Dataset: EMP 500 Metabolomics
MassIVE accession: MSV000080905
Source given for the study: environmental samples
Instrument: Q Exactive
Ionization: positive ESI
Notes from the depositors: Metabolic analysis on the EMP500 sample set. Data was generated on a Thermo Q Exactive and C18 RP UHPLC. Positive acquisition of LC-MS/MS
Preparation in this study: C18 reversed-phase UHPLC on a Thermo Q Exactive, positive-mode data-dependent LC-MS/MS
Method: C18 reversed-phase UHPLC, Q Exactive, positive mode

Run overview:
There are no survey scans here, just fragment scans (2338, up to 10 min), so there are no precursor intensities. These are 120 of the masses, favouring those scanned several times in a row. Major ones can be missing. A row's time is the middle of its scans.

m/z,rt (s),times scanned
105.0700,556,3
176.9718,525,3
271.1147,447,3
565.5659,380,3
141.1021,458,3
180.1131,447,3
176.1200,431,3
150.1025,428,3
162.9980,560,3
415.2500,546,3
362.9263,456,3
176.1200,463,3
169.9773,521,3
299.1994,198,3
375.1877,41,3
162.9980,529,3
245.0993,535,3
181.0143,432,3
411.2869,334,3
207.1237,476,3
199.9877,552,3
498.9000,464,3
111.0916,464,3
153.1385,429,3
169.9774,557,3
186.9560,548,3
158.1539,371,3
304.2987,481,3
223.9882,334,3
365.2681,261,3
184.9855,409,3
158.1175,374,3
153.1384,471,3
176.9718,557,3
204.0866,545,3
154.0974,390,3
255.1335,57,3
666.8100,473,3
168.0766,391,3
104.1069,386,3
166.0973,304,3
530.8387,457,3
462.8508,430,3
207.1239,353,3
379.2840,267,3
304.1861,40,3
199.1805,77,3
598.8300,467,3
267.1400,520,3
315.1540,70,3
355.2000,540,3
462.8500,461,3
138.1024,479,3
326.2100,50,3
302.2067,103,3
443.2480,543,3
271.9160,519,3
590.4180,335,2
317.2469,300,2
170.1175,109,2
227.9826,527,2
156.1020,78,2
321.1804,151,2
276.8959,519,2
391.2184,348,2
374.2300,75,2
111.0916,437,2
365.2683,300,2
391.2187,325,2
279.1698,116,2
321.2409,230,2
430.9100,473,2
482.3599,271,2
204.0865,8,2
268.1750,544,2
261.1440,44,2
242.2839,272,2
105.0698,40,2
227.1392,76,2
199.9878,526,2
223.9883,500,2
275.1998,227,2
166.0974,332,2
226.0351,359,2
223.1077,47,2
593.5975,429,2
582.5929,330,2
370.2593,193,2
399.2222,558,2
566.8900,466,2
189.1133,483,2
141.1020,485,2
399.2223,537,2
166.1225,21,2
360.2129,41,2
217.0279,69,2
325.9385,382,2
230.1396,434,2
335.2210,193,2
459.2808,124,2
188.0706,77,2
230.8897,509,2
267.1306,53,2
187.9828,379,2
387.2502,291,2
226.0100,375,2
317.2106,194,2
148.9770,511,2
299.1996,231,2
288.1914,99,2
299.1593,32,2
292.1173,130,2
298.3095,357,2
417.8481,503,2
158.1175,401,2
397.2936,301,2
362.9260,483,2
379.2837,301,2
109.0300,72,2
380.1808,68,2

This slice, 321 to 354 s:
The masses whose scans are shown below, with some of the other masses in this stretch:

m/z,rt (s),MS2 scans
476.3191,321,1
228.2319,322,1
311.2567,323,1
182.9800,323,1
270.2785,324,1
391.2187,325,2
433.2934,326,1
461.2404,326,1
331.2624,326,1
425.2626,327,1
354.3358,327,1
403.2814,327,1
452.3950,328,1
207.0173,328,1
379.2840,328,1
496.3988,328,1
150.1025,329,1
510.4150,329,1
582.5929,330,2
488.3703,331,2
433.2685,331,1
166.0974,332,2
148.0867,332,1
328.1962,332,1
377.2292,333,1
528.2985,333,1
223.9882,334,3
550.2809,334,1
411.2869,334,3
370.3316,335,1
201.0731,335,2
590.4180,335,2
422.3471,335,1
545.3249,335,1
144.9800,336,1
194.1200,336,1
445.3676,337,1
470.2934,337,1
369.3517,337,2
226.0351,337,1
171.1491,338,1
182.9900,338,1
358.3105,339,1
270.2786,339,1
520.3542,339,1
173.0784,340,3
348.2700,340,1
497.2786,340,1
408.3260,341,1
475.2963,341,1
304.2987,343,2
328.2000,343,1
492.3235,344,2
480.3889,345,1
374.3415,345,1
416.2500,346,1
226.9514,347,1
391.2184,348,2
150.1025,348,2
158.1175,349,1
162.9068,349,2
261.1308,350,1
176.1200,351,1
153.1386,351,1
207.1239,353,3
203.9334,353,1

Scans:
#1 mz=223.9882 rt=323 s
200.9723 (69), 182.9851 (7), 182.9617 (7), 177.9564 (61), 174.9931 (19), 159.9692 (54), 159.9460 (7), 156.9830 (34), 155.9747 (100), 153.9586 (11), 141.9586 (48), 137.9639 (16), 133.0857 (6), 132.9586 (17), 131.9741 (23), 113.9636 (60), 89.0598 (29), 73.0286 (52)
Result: Likely inorganic or metal-containing ion.

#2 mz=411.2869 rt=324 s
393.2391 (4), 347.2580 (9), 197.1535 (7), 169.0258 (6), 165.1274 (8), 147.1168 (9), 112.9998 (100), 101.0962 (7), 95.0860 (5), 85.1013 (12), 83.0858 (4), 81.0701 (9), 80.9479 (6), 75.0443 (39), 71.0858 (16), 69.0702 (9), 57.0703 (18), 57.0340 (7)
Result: Tentatively mlpa(O-16:0), CCCCCCCCCCCCCCCCOCC(O)COP(=O)(O)OC or a related isomer (C20H43O6P, [M+H]+).
Peak formulas, by exact mass:
57.0340 C3H5O+
57.0703 C4H9+
69.0702 C5H9+
71.0858 C5H11+
75.0443 C3H7O2+
81.0701 C6H9+
83.0858 C6H11+
85.1013 C6H13+
95.0860 C7H11+
101.0962 C6H13O+
112.9998 CH6O4P+
147.1168 C11H15+
165.1274 C11H17O+
169.0258 C4H10O5P+
197.1535 C12H21O2+

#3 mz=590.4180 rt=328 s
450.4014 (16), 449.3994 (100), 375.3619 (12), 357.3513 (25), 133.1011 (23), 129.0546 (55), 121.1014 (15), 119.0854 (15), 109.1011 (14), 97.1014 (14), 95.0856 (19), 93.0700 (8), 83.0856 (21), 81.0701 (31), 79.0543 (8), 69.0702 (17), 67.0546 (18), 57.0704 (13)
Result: Best ion formula, uncertain: C31H61NO7P+. Likely class: Glycerophospholipids.
Peak formulas, by exact mass:
57.0704 C4H9+
67.0546 C5H7+
69.0702 C5H9+
79.0543 C6H7+
81.0701 C6H9+
83.0856 C6H11+
93.0700 C7H9+
95.0856 C7H11+
97.1014 C7H13+
109.1011 C8H13+
119.0854 C9H11+
121.1014 C9H13+
129.0546 C6H9O3+
133.1011 C10H13+
357.3513 C26H45+
375.3619 C26H47O+
449.3994 C29H53O3+

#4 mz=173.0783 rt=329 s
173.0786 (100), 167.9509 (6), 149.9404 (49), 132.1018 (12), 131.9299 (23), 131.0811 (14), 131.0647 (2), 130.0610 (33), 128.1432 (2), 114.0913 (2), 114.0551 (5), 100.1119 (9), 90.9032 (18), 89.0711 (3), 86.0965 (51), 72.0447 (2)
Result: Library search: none. No confident formula. Fragments with one fitting formula: 131.0811 C5H11N2O2+, 114.0551 C5H8NO2+.

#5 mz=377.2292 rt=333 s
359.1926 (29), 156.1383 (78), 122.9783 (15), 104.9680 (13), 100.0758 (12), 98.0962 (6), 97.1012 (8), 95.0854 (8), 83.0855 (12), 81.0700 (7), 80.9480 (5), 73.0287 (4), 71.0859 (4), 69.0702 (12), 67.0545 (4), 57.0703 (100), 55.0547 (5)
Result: Best ion formula, uncertain: C20H34NaO5+. This ion alone may not settle the call.

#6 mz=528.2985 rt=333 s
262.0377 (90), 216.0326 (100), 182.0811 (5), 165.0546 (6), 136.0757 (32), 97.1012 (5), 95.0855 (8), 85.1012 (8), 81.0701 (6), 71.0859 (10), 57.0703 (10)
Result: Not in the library, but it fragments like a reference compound (CCCCCCCCCCCCCCCCCC(=O)NC(Cc1ccc(O)cc1)C(=O)O) offset by +79.9568 = +O3S. Likely C27H45NO7S, observed as [M+H]+. The scaffold is a hypothesis.
Peak formulas, by exact mass:
71.0859 C5H11+
81.0701 C6H9+
85.1012 C6H13+
95.0855 C7H11+
97.1012 C7H13+
136.0757 C8H10NO+
165.0546 C9H9O3+
182.0811 C9H12NO3+
216.0326 C8H10NO4S+
262.0377 C9H12NO6S+

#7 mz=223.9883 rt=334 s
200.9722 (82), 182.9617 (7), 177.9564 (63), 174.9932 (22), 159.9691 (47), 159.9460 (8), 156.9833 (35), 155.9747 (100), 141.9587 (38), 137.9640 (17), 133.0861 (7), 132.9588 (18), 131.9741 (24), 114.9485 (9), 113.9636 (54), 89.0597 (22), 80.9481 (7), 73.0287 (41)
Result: Likely inorganic or metal-containing ion.

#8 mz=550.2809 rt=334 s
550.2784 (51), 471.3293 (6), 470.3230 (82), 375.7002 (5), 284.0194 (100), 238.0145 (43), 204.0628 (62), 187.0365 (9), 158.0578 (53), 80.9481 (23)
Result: Appears at about the same time as scan 6, and together they fit one molecule, C27H45NO7S, as [M+H]+ there and [M+Na]+ here. That would make the ion C27H45NNaO7S+.
Candidates for C27H45NO7S [M+Na]+, with the chance of each:
0.20 CCCCCCCCCCCCCCCCCC(=O)NC(Cc1ccc(OS(=O)(=O)O)cc1)C(=O)O (in silico)
0.80 something else
Peak formulas, by exact mass:
158.0578 C8H9NNaO+
187.0365 C9H8NaO3+
204.0628 C9H11NNaO3+
470.3230 C27H45NNaO4+ (SO3 lost)
550.2784 C27H45NNaO7S+ precursor

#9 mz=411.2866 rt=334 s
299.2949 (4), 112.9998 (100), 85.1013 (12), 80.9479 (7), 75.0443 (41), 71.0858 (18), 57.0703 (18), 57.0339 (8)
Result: Tentatively mlpa(O-16:0), CCCCCCCCCCCCCCCCOCC(O)COP(=O)(O)OC or a related isomer (C20H43O6P, [M+H]+). Likely class: Glycerophospholipids.
Peak formulas, by exact mass:
57.0339 C3H5O+
57.0703 C4H9+
71.0858 C5H11+
75.0443 C3H7O2+
85.1013 C6H13+
112.9998 CH6O4P+
299.2949 C19H39O2+

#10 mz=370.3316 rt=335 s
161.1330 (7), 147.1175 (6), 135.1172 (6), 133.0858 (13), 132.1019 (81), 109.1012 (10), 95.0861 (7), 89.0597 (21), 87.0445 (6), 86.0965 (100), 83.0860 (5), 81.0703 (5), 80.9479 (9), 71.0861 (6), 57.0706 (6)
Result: [M+H]+, C22H43NO3, CCCCCCCCCCCCCCCC(=O)NC(CC(C)C)C(=O)O, Leu-C16:0 [level 2] Branching and double-bond position are not determined by this spectrum.
Peak formulas, by exact mass:
57.0706 C4H9+
71.0861 C5H11+
81.0703 C6H9+
83.0860 C6H11+
86.0965 C5H12N+
95.0861 C7H11+
109.1012 C8H13+
132.1019 C6H14NO2+
135.1172 C10H15+
147.1175 C11H15+

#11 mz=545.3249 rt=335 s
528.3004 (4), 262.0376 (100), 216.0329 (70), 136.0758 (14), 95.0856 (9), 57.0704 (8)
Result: Elutes with scan 6, and together they fit one molecule, C27H45NO7S, as [M+H]+ there and [M+NH4]+ here. That would make the ion C27H49N2O7S+.
Candidates for C27H45NO7S [M+NH4]+, with the chance of each:
0.21 CCCCCCCCCCCCCCCCCC(=O)NC(Cc1ccc(OS(=O)(=O)O)cc1)C(=O)O (in silico)
0.79 something else
Peak formulas, by exact mass:
57.0704 C4H9+
95.0856 C7H11+
136.0758 C8H10NO+
216.0329 C8H10NO4S+
262.0376 C9H12NO6S+
528.3004 C27H46NO7S+ (NH3 lost)

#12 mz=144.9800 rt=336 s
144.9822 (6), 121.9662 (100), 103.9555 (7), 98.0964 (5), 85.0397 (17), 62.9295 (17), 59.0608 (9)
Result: Likely inorganic or metal-containing ion. This scan alone may not settle the call.

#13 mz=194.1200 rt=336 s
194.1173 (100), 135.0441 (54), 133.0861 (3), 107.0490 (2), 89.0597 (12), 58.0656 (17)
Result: C11H16NO2+; most likely C11H15NO2 as [M+H]+. No structure assigned.
Peak formulas, by exact mass:
58.0656 C3H8N+
107.0490 C7H7O+ (C4H9NO lost)
135.0441 C8H7O2+ (C3H9N lost)
194.1173 C11H16NO2+ precursor

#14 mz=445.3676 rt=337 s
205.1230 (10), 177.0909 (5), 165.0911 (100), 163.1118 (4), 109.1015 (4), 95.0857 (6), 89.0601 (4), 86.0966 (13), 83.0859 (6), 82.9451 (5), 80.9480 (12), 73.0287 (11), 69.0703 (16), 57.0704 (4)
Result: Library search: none. No confident formula. Fragments with one fitting formula: 95.0857 C7H11+, 86.0966 C5H12N+, 83.0859 C6H11+, 73.0287 C3H5O2+, 69.0703 C5H9+.

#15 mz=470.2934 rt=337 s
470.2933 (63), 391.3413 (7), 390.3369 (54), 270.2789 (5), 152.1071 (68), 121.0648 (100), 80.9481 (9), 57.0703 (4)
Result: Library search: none. Ranked ion formulas (unconfirmed): C25H44NO5S+, score 0.70. If right, neutral C25H43NO5S, [M+H]+. Under C25H44NO5S+: fragments: 390.3369 C25H44NO2+, 270.2789 C17H36NO+, 152.1071 C9H14NO+, 121.0648 C8H9O+, 57.0703 C4H9+. Losses from the precursor: SO3 to 390.3369.

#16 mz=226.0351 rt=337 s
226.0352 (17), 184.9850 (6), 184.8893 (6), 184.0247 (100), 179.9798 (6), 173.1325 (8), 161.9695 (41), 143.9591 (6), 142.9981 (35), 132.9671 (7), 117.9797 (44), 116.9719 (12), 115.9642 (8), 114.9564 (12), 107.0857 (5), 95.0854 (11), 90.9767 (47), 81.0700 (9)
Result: Likely inorganic or metal-containing ion. This scan alone may not settle the call.

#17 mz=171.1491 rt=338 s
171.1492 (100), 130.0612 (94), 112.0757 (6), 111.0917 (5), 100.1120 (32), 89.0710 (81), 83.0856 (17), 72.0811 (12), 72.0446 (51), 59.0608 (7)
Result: C9H19N2O+; most likely C9H18N2O as [M+H]+. No structure assigned.
Peak formulas, by exact mass:
59.0608 C2H7N2+
72.0446 C3H6NO+ (C6H13N lost)
72.0811 C4H10N+ (C5H9NO lost)
83.0856 C6H11+ (C3H8N2O lost)
89.0710 C3H9N2O+ (C6H10 lost)
100.1120 C6H14N+ (C3H5NO lost)
111.0917 C6H11N2+ (C3H8O lost)
112.0757 C6H10NO+ (C3H9N lost)
171.1492 C9H19N2O+ precursor

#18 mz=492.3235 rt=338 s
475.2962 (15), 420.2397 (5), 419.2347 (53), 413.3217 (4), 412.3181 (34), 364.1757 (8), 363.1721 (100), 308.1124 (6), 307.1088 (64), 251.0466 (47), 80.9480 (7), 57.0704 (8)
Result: Tentatively bis(2,4-ditert-butylphenyl) hydrogen phosphate, CC(C)(C)c1ccc(OP(=O)(O)Oc2ccc(C(C)(C)C)cc2C(C)(C)C)c(C(C)(C)C)c1 (C28H43O4P, [M+NH4]+).
Candidates for C28H43O4P [M+NH4]+, with the chance of each:
0.63 bis(2,4-ditert-butylphenyl) hydrogen phosphate, CC(C)(C)c1ccc(OP(=O)(O)Oc2ccc(C(C)(C)C)cc2C(C)(C)C)c(C(C)(C)C)c1
0.04 bis(2,6-ditert-butylphenyl) hydrogen phosphate, CC(C)(C)c1cccc(C(C)(C)C)c1OP(=O)(O)Oc1c(C(C)(C)C)cccc1C(C)(C)C
0.03 bis(3,5-ditert-butylphenyl) hydrogen phosphate, CC(C)(C)c1cc(OP(=O)(O)Oc2cc(C(C)(C)C)cc(C(C)(C)C)c2)cc(C(C)(C)C)c1
0.30 something else
Peak formulas, by exact mass:
57.0704 C4H9+
251.0466 C12H12O4P+
307.1088 C16H20O4P+
363.1721 C20H28O4P+
419.2347 C24H36O4P+ (C4H11N lost)
475.2962 C28H44O4P+ (NH3 lost)

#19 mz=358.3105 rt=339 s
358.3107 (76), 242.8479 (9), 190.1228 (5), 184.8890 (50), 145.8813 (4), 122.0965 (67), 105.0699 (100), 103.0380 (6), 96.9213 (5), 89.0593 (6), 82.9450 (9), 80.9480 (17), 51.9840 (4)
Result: Best ion formula, uncertain: C24H40NO+. This ion alone may not settle the call.
Peak formulas, by exact mass:
105.0699 C8H9+
122.0965 C8H12N+
190.1228 C12H16NO+
358.3107 C24H40NO+ precursor

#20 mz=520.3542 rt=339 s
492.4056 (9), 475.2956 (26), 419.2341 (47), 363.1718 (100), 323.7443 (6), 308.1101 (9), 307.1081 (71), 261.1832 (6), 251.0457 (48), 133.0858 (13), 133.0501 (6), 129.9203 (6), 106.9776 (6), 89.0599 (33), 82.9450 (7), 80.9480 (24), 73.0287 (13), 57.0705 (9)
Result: Tentatively bis(2,4-ditert-butylphenyl) ethyl phosphate, CCOP(=O)(Oc1ccc(C(C)(C)C)cc1C(C)(C)C)Oc1ccc(C(C)(C)C)cc1C(C)(C)C (C30H47O4P, [M+NH4]+).
Candidates for C30H47O4P [M+NH4]+, with the chance of each:
0.60 bis(2,4-ditert-butylphenyl) ethyl phosphate, CCOP(=O)(Oc1ccc(C(C)(C)C)cc1C(C)(C)C)Oc1ccc(C(C)(C)C)cc1C(C)(C)C
0.40 something else
Peak formulas, by exact mass:
57.0705 C4H9+
251.0457 C12H12O4P+
307.1081 C16H20O4P+
363.1718 C20H28O4P+
419.2341 C24H36O4P+
475.2956 C28H44O4P+ (C2H7N lost)

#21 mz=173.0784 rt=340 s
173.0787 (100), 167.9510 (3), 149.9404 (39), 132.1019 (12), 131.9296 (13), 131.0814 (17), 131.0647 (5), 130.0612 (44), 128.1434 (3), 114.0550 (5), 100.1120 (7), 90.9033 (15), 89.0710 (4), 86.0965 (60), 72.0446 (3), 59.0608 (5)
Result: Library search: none. No confident formula. Fragments with one fitting formula: 131.0814 C5H11N2O2+, 114.0550 C5H8NO2+.

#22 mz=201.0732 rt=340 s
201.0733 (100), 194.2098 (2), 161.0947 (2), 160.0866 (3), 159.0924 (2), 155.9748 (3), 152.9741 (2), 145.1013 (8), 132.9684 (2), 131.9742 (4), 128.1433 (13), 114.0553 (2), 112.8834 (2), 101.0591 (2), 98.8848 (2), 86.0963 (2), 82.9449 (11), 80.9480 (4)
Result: Likely inorganic or metal-containing ion. This scan alone may not settle the call.

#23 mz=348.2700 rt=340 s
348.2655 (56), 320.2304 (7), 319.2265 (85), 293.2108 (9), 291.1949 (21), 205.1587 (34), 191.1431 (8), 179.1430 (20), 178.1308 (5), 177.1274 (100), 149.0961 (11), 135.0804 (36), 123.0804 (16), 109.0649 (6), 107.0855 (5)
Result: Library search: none. No confident formula. Fragments with one fitting formula: 135.0804 C9H11O+, 123.0804 C8H11O+, 109.0649 C7H9O+.

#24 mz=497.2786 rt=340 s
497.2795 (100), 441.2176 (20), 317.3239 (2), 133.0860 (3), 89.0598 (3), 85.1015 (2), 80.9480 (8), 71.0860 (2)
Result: Appears at about the same time as scan 18, and the two masses fit one molecule, C28H43O4P, as [M+NH4]+ there and [M+Na]+ here. From this scan alone: Tentatively Cc1c(C)c(S(=O)(=O)NC(N)=NCCCC(N)C(=O)OC(C)(C)C)c(C)c2c1OC(C)(C)CC2 (C24H40N4O5S, [M+H]+). This scan alone may not settle the call.
Candidates for C24H40N4O5S [M+H]+, with the chance of each:
0.53 Cc1c(C)c(S(=O)(=O)NC(N)=NCCCC(N)C(=O)OC(C)(C)C)c(C)c2c1OC(C)(C)CC2
0.47 something else
Peak formulas, by exact mass:
71.0860 C5H11+
85.1015 C6H13+
441.2176 C20H33N4O5S+ (C4H8 lost)
497.2795 C24H41N4O5S+ precursor

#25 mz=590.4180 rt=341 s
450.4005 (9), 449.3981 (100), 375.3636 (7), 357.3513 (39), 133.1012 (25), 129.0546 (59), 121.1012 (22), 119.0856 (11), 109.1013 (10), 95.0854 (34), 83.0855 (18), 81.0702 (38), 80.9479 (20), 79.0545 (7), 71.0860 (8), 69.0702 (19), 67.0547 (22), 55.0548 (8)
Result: Best ion formula, uncertain: C31H61NO7P+. Likely class: Glycerophospholipids.
Peak formulas, by exact mass:
55.0548 C4H7+
67.0547 C5H7+
69.0702 C5H9+
71.0860 C5H11+
79.0545 C6H7+
81.0702 C6H9+
83.0855 C6H11+
95.0854 C7H11+
109.1013 C8H13+
119.0856 C9H11+
121.1012 C9H13+
129.0546 C6H9O3+
133.1012 C10H13+
357.3513 C26H45+
375.3636 C26H47O+
449.3981 C29H53O3+

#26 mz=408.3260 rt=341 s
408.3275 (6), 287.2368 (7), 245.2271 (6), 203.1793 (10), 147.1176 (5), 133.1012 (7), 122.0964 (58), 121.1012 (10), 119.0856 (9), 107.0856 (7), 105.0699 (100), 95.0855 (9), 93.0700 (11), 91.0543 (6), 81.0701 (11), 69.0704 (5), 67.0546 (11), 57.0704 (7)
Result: C28H42NO+; most likely C28H41NO as [M+H]+. No structure assigned. Likely class: Fatty Acyls.
Peak formulas, by exact mass:
57.0704 C4H9+
67.0546 C5H7+
69.0704 C5H9+
81.0701 C6H9+
91.0543 C7H7+
93.0700 C7H9+
95.0855 C7H11+
105.0699 C8H9+
107.0856 C8H11+
119.0856 C9H11+
121.1012 C9H13+
122.0964 C8H12N+
133.1012 C10H13+
147.1176 C11H15+
203.1793 C15H23+
245.2271 C18H29+
287.2368 C20H31O+
408.3275 C28H42NO+ precursor

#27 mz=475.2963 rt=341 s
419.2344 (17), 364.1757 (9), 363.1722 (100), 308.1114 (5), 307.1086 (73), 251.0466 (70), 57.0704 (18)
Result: Elutes with scan 18, and together they fit one molecule, C28H43O4P, as [M+NH4]+ there and [M+H]+ here. So this ion is probably C28H44O4P+.
Peak formulas, by exact mass:
57.0704 C4H9+
251.0466 C12H12O4P+
307.1086 C16H20O4P+
363.1722 C20H28O4P+
419.2344 C24H36O4P+ (C4H8 lost)

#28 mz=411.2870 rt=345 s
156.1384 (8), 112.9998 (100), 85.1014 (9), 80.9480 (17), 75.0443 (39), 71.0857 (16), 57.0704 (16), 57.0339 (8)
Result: Tentatively mlpa(O-16:0), CCCCCCCCCCCCCCCCOCC(O)COP(=O)(O)OC or a related isomer (C20H43O6P, [M+H]+). Likely class: Glycerophospholipids.
Peak formulas, by exact mass:
57.0339 C3H5O+
57.0704 C4H9+
71.0857 C5H11+
75.0443 C3H7O2+
85.1014 C6H13+
112.9998 CH6O4P+

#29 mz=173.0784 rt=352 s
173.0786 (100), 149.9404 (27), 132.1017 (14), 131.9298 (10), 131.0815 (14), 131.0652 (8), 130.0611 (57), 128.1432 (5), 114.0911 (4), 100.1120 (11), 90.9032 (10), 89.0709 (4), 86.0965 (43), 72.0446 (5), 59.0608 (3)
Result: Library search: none. No confident formula. Fragments with one fitting formula: 131.0815 C5H11N2O2+.

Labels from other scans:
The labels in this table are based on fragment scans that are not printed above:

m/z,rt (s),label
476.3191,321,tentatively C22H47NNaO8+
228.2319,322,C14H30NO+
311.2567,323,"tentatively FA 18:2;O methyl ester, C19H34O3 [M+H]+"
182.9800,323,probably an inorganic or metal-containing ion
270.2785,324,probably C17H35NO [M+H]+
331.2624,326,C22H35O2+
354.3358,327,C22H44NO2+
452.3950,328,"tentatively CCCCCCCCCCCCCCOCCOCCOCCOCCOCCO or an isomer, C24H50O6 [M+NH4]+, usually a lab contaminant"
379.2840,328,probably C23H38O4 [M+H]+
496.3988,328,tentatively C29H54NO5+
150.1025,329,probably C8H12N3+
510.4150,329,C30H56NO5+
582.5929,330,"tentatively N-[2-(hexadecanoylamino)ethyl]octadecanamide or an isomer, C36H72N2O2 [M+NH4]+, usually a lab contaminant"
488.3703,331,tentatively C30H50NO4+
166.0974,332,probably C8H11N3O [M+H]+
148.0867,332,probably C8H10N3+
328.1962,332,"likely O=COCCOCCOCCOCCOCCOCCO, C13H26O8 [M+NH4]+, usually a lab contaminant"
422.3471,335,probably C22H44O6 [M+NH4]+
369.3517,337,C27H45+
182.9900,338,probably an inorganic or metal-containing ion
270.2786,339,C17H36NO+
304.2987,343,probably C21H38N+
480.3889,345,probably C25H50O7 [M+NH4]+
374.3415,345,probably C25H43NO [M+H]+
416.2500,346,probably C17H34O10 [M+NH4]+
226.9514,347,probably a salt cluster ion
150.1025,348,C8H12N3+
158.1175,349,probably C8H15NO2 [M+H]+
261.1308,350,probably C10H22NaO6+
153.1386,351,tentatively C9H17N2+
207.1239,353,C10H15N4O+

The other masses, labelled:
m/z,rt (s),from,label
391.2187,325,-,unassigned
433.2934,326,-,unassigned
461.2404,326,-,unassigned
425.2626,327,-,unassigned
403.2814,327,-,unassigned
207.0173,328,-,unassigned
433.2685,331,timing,probably [M+Na]+ of the molecule that gives 411.2869 (tentatively mlpa(O-16:0) or an isomer)
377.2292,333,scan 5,tentatively C20H34NaO5+
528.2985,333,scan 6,probably C27H45NO7S [M+H]+
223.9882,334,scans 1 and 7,probably an inorganic or metal-containing ion
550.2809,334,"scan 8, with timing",probably [M+Na]+ of the molecule that gives 528.2985 (C27H45NO7S)
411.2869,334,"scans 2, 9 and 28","tentatively mlpa(O-16:0) or an isomer, C20H43O6P [M+H]+"
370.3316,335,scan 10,"putatively Leu-C16:0 or an isomer, C22H43NO3 [M+H]+"
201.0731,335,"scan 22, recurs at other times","probably an inorganic or metal-containing ion (perhaps background, or a peak's tail)"
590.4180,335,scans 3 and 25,tentatively C31H61NO7P+
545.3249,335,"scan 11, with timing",probably [M+NH4]+ of the molecule that gives 528.2985 (C27H45NO7S)
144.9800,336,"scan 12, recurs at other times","probably an inorganic or metal-containing ion (perhaps background, or a peak's tail)"
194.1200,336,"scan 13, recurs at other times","probably C11H15NO2 [M+H]+ (perhaps background, or a peak's tail)"
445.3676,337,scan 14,unassigned
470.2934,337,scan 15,unassigned
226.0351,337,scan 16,probably an inorganic or metal-containing ion
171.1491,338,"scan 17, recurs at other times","probably C9H18N2O [M+H]+ (perhaps background, or a peak's tail)"
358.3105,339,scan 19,tentatively C24H40NO+
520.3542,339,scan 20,"tentatively bis(2,4-ditert-butylphenyl) ethyl phosphate, C30H47O4P [M+NH4]+, usually a lab contaminant"
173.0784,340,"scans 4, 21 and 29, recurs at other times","unassigned (perhaps background, or a peak's tail)"
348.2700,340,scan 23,unassigned
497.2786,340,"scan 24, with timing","tentatively Cc1c(C)c(S(=O)(=O)NC(N)=NCCCC(N)C(=O)OC(C)(C)C)c(C)c2c1OC(C)(C)CC2, C24H40N4O5S [M+H]+, though it may just be [M+Na]+ of the molecule that gives 492.3235 (C28H43O4P), usually a lab contaminant"
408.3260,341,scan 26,probably C28H41NO [M+H]+
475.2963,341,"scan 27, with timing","probably [M+H]+ of the molecule that gives 492.3235 (C28H43O4P), usually a lab contaminant"
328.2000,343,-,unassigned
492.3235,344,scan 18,"tentatively bis(2,4-ditert-butylphenyl) hydrogen phosphate, C28H43O4P [M+NH4]+, usually a lab contaminant"
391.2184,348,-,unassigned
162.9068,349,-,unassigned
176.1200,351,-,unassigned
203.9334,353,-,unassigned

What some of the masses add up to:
- At 333 s, 3 masses probably come from one molecule, C27H45NO7S: 528.2985 [M+H]+, 550.2809 [M+Na]+ and 545.3249 [M+NH4]+.
- At 334 s, 2 masses probably come from one molecule, tentatively mlpa(O-16:0) or an isomer (C20H43O6P): 411.2869 [M+H]+ and 433.2685 [M+Na]+.
- At 344 s, 2 masses probably come from one molecule, tentatively bis(2,4-ditert-butylphenyl) hydrogen phosphate (C28H43O4P), usually a lab contaminant: 492.3235 [M+NH4]+ and 475.2963 [M+H]+.